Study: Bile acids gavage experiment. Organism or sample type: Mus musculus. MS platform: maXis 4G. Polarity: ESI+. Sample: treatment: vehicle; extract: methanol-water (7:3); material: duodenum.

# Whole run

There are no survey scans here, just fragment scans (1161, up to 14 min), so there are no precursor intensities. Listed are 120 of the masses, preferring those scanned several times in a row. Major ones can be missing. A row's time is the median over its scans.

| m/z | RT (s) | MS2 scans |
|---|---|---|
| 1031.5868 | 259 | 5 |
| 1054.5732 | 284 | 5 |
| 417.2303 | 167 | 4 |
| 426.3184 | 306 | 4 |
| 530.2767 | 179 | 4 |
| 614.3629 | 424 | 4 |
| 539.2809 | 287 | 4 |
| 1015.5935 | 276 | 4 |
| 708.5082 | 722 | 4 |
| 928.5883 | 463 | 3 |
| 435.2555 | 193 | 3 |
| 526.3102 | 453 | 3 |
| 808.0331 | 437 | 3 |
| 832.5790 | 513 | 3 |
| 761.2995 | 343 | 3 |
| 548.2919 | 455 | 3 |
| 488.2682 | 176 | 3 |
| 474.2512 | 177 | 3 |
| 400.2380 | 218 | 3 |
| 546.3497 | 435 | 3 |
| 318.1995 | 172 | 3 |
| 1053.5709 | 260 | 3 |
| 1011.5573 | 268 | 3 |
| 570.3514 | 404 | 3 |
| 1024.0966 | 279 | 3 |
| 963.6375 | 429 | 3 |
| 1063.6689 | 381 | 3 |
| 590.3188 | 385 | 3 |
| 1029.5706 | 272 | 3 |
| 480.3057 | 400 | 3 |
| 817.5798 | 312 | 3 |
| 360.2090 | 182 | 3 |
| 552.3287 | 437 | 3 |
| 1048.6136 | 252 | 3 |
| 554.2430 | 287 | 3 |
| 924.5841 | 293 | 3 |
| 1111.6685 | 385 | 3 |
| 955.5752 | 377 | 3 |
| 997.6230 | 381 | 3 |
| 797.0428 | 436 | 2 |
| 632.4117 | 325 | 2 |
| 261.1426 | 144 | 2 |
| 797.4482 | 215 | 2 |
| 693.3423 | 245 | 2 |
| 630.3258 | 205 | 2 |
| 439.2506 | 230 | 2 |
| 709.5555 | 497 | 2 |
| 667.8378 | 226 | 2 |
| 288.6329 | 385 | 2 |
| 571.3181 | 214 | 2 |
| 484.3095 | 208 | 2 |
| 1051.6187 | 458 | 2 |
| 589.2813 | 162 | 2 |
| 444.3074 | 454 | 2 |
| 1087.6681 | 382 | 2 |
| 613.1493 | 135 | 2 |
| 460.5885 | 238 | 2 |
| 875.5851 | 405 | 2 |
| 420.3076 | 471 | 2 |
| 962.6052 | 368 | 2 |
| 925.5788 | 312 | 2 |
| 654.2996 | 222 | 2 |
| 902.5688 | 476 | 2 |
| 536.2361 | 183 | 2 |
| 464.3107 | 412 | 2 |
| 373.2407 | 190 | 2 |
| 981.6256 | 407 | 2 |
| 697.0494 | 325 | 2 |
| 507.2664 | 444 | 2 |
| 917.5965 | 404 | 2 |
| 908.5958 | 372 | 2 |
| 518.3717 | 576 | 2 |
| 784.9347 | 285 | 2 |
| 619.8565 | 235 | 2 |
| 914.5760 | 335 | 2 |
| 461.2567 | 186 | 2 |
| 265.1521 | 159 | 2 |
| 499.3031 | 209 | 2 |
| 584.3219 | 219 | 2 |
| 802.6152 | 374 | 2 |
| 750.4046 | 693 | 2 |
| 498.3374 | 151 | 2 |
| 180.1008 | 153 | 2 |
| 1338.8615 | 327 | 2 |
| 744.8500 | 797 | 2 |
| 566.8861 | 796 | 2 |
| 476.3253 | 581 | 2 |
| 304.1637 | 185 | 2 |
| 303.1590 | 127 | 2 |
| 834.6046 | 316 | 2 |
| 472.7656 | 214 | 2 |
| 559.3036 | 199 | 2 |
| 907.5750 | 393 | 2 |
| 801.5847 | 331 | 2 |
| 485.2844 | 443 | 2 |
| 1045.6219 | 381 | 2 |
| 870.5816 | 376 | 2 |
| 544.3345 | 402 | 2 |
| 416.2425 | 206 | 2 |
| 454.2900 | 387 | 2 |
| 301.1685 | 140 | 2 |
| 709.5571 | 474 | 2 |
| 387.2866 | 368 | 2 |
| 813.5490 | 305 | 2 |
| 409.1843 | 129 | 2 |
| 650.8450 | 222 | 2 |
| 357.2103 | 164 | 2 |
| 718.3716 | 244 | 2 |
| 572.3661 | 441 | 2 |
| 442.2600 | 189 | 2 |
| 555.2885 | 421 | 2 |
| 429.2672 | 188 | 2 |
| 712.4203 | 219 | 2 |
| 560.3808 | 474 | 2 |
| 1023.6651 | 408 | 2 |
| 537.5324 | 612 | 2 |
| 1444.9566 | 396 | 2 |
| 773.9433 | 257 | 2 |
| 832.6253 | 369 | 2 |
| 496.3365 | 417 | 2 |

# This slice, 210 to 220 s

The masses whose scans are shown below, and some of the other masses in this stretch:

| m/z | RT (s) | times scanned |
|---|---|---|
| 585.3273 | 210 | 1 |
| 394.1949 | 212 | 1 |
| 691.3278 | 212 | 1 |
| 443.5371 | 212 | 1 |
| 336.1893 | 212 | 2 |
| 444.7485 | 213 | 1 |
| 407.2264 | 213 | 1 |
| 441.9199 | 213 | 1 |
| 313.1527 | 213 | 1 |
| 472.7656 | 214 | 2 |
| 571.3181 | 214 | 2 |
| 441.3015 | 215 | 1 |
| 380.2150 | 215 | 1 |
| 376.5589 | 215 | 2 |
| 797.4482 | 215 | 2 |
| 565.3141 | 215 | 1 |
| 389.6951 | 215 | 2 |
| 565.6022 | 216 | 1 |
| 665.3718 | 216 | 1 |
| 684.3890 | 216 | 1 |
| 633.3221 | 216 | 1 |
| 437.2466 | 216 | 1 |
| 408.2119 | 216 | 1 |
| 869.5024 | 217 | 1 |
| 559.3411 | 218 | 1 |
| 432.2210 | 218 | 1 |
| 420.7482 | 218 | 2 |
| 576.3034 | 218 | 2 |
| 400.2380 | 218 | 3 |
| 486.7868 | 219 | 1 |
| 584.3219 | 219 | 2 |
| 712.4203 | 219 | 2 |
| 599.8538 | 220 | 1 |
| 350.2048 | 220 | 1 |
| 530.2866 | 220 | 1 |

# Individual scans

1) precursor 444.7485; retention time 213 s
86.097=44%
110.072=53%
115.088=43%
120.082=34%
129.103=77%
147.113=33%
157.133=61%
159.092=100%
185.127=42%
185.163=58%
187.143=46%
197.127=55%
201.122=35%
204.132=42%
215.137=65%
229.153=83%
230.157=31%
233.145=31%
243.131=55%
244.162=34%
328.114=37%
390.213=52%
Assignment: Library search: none. Formula: undetermined. Small ions: 159.092 C10H11N2+, 157.133 C8H17N2O+, 129.103 C6H13N2O+. Possible markers: 159.092 (tryptophan immonium).

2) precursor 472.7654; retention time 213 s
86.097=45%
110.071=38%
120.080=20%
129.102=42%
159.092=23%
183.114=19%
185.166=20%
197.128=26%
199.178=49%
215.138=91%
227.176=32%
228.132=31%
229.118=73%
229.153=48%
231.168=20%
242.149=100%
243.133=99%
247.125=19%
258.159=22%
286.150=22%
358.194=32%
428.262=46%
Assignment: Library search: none. Formula: undetermined. Small ions: 120.080 C8H10N+, 86.097 C5H12N+. Possible markers: 120.080 (phenylalanine immonium), 86.097 (leucine or isoleucine immonium).

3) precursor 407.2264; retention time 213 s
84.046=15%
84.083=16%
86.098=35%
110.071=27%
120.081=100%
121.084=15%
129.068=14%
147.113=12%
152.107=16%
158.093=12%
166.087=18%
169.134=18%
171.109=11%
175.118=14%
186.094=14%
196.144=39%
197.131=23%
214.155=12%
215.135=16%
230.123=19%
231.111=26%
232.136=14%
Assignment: Tentative composition C20H31N4O5+. This scan alone may not settle the call. Estimated probability 0.77.
Structure candidates for C20H30N4O5 [M+H]+, most likely first: Leu-Gln-Phe, CC(C)CC(N)C(=O)NC(CCC(N)=O)C(=O)NC(Cc1ccccc1)C(=O)O: 5% | Gln-Ile-Phe, CCC(C)C(NC(=O)C(N)CCC(N)=O)C(=O)NC(Cc1ccccc1)C(=O)O: 4% | Leu-Phe-Gln, CC(C)CC(N)C(=O)NC(Cc1ccccc1)C(=O)NC(CCC(N)=O)C(=O)O: 3% | Gln-Leu-Phe, CC(C)CC(NC(=O)C(N)CCC(N)=O)C(=O)NC(Cc1ccccc1)C(=O)O: 3% | other: 85%
Peaks: m/z 110.071 C5H8N3+ | m/z 120.081 C8H10N+ | m/z 147.113 C6H15N2O2+ | m/z 152.107 C9H14NO+ | m/z 158.093 C6H12N3O2+ | m/z 166.087 C9H12NO2+ | m/z 169.134 C9H17N2O+ | m/z 175.118 C6H15N4O2+ | m/z 196.144 C10H18N3O+ | m/z 197.131 C15H17+ | m/z 231.111 C13H15N2O2+

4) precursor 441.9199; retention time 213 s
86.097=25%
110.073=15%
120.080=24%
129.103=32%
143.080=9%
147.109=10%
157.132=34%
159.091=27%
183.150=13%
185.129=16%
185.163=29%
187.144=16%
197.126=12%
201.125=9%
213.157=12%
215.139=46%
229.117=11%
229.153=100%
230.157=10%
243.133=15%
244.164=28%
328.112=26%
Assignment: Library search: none. Formula: undetermined. Small ions: 159.091 C10H11N2+, 120.080 C8H10N+, 86.097 C5H12N+. Possible markers: 159.091 (tryptophan immonium), 120.080 (phenylalanine immonium), 86.097 (leucine or isoleucine immonium).

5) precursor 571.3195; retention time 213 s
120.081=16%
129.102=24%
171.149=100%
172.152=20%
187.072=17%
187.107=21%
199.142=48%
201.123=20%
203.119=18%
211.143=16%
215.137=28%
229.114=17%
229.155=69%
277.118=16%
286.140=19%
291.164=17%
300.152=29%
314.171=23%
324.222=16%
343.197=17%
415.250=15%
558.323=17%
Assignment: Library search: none. Formula: undetermined. Small ions: 129.102 C6H13N2O+, 120.081 C8H10N+. Possible markers: 120.081 (phenylalanine immonium).

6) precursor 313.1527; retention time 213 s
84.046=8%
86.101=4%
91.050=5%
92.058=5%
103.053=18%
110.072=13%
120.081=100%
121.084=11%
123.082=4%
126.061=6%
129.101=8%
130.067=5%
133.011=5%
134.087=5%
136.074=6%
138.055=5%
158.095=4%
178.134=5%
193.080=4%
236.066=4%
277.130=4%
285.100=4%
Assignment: [M+H]+ of C18H20N2O3; a weak lead is Phe-Phe, NC(Cc1ccccc1)C(=O)NC(Cc1ccccc1)C(=O)O or something close to it. Estimated probability 0.58. Class: Carboxylic acids and derivatives.
Peaks: m/z 91.050 C2H7N2O2+ | m/z 103.053 C8H7+ | m/z 120.081 C8H10N+ | m/z 138.055 C7H8NO2+ | m/z 158.095 C11H12N+

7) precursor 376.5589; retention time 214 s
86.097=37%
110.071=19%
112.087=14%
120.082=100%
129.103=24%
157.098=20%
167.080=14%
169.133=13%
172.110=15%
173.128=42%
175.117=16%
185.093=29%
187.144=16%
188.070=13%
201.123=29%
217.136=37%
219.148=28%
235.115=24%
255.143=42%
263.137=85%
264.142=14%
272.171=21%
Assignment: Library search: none. Formula: undetermined. Small ions: 86.097 C5H12N+. Possible markers: 86.097 (leucine or isoleucine immonium).

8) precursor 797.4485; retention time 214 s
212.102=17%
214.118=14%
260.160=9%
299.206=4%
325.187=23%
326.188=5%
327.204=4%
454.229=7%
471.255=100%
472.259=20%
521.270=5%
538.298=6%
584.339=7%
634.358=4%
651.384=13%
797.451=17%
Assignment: Likely formula C35H60N10O11 ([M+H]+, ion C35H61N10O11+). Estimated probability 0.70.
Peaks: m/z 212.102 C9H14N3O3+ | m/z 214.118 C9H16N3O3+ | m/z 797.451 C35H61N10O11+ (precursor)

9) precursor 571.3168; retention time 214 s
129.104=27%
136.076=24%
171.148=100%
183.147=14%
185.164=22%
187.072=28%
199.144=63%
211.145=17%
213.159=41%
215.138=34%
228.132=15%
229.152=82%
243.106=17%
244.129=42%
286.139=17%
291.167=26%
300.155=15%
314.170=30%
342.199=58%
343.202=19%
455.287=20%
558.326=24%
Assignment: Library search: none. Formula: undetermined. Small ions: 136.076 C8H10NO+. Possible markers: 136.076 (tyrosine immonium).

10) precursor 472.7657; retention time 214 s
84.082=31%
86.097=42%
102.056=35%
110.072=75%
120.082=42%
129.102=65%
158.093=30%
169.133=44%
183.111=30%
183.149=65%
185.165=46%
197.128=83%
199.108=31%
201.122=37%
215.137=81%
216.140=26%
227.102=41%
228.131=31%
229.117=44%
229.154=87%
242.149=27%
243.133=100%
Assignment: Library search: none. Formula: undetermined. Small ions: 86.097 C5H12N+. Possible markers: 86.097 (leucine or isoleucine immonium).

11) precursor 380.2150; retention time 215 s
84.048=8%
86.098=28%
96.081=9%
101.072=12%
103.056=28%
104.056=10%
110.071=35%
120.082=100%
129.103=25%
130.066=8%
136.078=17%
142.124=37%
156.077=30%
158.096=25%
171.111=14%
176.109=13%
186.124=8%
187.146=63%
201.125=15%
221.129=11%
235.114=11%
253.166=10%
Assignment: Likely formula C19H29N3O5 ([M+H]+, ion C19H30N3O5+).

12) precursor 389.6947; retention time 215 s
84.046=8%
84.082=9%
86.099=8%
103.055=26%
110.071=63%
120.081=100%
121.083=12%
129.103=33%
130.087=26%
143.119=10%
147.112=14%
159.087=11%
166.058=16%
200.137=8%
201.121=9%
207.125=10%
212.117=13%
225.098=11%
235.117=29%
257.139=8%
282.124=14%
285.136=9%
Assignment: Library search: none. Formula: undetermined. Small ions: 147.112 C6H15N2O2+, 129.103 C6H13N2O+, 120.081 C8H10N+, 84.082 C5H10N+. Possible markers: 120.081 (phenylalanine immonium).

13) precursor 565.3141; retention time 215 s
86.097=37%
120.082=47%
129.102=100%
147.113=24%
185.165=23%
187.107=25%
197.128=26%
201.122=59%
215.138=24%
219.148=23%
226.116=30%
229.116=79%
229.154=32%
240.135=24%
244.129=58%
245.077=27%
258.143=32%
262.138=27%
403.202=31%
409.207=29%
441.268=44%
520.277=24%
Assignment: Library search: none. Formula: undetermined. Small ions: 129.102 C6H13N2O+.

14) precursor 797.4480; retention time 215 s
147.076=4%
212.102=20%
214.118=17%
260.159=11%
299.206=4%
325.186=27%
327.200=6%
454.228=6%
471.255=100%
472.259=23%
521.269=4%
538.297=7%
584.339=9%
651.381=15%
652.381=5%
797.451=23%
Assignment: Likely formula C35H60N10O11 ([M+H]+, ion C35H61N10O11+). Estimated probability 0.71.
Peaks: m/z 147.076 C5H11N2O3+ | m/z 212.102 C9H14N3O3+ | m/z 214.118 C9H16N3O3+ | m/z 299.206 C14H27N4O3+ | m/z 797.451 C35H61N10O11+ (precursor)

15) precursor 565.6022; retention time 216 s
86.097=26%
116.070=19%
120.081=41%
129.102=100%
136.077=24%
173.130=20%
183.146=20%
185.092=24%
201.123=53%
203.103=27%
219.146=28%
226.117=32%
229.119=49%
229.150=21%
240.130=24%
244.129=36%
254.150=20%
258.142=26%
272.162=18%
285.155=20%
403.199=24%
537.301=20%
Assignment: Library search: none. Formula: undetermined. Small ions: 129.102 C6H13N2O+, 120.081 C8H10N+, 116.070 C5H10NO2+, 86.097 C5H12N+. Possible markers: 120.081 (phenylalanine immonium), 86.097 (leucine or isoleucine immonium).

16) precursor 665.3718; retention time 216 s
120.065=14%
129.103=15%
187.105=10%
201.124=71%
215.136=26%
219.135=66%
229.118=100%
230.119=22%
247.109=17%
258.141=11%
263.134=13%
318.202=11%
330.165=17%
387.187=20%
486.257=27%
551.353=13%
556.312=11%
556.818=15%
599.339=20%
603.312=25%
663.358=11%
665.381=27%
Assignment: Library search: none. Formula: undetermined. Small ions: 120.065 C4H10NO3+.

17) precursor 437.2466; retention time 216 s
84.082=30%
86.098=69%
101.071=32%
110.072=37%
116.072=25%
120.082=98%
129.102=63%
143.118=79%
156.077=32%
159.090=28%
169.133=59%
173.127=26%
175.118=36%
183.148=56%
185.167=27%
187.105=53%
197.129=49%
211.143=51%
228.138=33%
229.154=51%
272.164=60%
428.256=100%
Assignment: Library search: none. Formula: undetermined. Small ions: 143.118 C7H15N2O+, 129.102 C6H13N2O+, 101.071 C4H9N2O+.

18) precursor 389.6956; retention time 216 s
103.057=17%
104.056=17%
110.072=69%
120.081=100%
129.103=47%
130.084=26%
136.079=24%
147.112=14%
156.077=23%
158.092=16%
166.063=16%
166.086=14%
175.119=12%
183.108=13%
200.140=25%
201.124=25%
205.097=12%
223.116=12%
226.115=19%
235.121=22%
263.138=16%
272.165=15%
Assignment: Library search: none. Formula: undetermined. Small ions: 147.112 C6H15N2O2+, 129.103 C6H13N2O+, 120.081 C8H10N+. Possible markers: 120.081 (phenylalanine immonium).

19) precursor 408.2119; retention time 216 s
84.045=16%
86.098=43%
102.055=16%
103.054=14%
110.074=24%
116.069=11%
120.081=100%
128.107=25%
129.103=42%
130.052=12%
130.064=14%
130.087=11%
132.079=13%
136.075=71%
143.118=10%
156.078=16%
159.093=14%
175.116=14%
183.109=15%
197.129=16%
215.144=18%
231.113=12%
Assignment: Likely formula C20H29N3O6 ([M+H]+, ion C20H30N3O6+). This scan alone may not settle the call. Estimated probability 0.89.
Structure candidates for C20H29N3O6 [M+H]+, most likely first: Glu-Ile-Phe, CCC(C)C(NC(=O)C(N)CCC(=O)O)C(=O)NC(Cc1ccccc1)C(=O)O: 20% | Glu-Leu-Phe, CC(C)CC(NC(=O)C(N)CCC(=O)O)C(=O)NC(Cc1ccccc1)C(=O)O: 15% | Leu-Glu-Phe, CC(C)CC(N)C(=O)NC(CCC(=O)O)C(=O)NC(Cc1ccccc1)C(=O)O: 4% | Ile-Glu-Phe, CCC(C)C(N)C(=O)NC(CCC(=O)O)C(=O)NC(Cc1ccccc1)C(=O)O: 3% | other: 58%
Peaks: m/z 84.045 C4H6NO+ | m/z 102.055 C4H8NO2+ | m/z 103.054 C8H7+ | m/z 120.081 C8H10N+ | m/z 128.107 C7H14NO+ | m/z 130.052 C8H6N2+• | m/z 130.064 C9H8N+ | m/z 136.075 C8H10NO+ | m/z 143.118 C7H15N2O+ | m/z 197.129 C10H17N2O2+ | m/z 231.113 C13H15N2O2+

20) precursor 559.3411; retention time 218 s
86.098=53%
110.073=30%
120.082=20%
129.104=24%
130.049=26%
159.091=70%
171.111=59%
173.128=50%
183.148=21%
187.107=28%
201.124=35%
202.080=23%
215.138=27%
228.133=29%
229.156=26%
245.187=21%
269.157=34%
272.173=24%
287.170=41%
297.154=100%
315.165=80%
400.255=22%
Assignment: Likely formula C25H46N6O8 ([M+H]+, ion C25H47N6O8+). This scan alone may not settle the call. Estimated probability 0.85.
Peaks: m/z 130.049 C5H8NO3+ | m/z 159.091 C10H11N2+ | m/z 173.128 C8H17N2O2+ | m/z 187.107 C8H15N2O3+ | m/z 215.138 C10H19N2O3+ | m/z 228.133 C10H18N3O3+ | m/z 229.156 C14H19N3+• | m/z 245.187 C15H23N3+• | m/z 269.157 C7H21N6O5+ | m/z 287.170 C12H23N4O4+ | m/z 315.165 C13H23N4O5+ | m/z 400.255 C18H34N5O5+

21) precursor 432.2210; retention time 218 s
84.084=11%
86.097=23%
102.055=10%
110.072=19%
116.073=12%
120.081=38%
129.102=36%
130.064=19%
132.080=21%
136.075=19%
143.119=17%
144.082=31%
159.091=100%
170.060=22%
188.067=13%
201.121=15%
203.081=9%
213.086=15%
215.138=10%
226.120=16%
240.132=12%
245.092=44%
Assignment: Tentative composition C21H30N5O5+. Estimated probability 0.51.
Peaks: m/z 102.055 C4H8NO2+ | m/z 120.081 C8H10N+ | m/z 129.102 C6H13N2O+ | m/z 132.080 C9H10N+ | m/z 136.075 C8H10NO+ | m/z 159.091 C10H11N2+ | m/z 170.060 C11H8NO+ | m/z 203.081 C11H11N2O2+ | m/z 213.086 C9H13N2O4+ | m/z 215.138 C10H19N2O3+ | m/z 240.132 C11H18N3O3+ | m/z 245.092 C13H13N2O3+

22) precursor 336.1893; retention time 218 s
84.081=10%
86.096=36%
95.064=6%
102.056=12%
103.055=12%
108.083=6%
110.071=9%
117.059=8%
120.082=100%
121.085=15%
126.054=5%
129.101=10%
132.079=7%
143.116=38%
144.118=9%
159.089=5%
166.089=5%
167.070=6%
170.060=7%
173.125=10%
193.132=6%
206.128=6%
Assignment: Tentative composition C17H26N3O4+.

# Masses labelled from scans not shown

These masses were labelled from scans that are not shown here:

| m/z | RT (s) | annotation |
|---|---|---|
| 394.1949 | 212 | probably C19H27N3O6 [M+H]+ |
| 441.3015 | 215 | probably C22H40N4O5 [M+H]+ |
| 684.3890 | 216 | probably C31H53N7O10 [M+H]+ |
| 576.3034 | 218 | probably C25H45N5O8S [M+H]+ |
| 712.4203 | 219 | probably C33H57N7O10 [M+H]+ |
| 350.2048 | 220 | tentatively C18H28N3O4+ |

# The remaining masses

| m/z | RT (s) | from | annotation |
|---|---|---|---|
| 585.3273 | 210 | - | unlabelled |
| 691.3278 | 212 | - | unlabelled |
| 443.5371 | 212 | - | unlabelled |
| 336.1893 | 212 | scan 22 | tentatively C17H26N3O4+ |
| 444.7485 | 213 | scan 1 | unlabelled |
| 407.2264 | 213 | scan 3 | tentatively C20H31N4O5+ |
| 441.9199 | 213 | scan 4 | unlabelled |
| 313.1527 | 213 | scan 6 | tentatively Phe-Phe or an isomer, C18H20N2O3 [M+H]+ |
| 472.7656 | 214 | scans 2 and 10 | unlabelled |
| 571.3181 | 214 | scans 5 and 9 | unlabelled |
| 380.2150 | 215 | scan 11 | probably C19H29N3O5 [M+H]+ |
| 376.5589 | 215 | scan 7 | unlabelled |
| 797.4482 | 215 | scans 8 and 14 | probably C35H60N10O11 [M+H]+ |
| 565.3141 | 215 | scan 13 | unlabelled |
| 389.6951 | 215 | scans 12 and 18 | unlabelled |
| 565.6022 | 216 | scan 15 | unlabelled |
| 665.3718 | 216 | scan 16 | unlabelled |
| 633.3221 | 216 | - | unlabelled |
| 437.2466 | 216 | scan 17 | unlabelled |
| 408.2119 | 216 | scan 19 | probably C20H29N3O6 [M+H]+ |
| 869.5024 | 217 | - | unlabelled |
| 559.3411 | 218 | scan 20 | probably C25H46N6O8 [M+H]+ |
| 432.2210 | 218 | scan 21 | tentatively C21H30N5O5+ |
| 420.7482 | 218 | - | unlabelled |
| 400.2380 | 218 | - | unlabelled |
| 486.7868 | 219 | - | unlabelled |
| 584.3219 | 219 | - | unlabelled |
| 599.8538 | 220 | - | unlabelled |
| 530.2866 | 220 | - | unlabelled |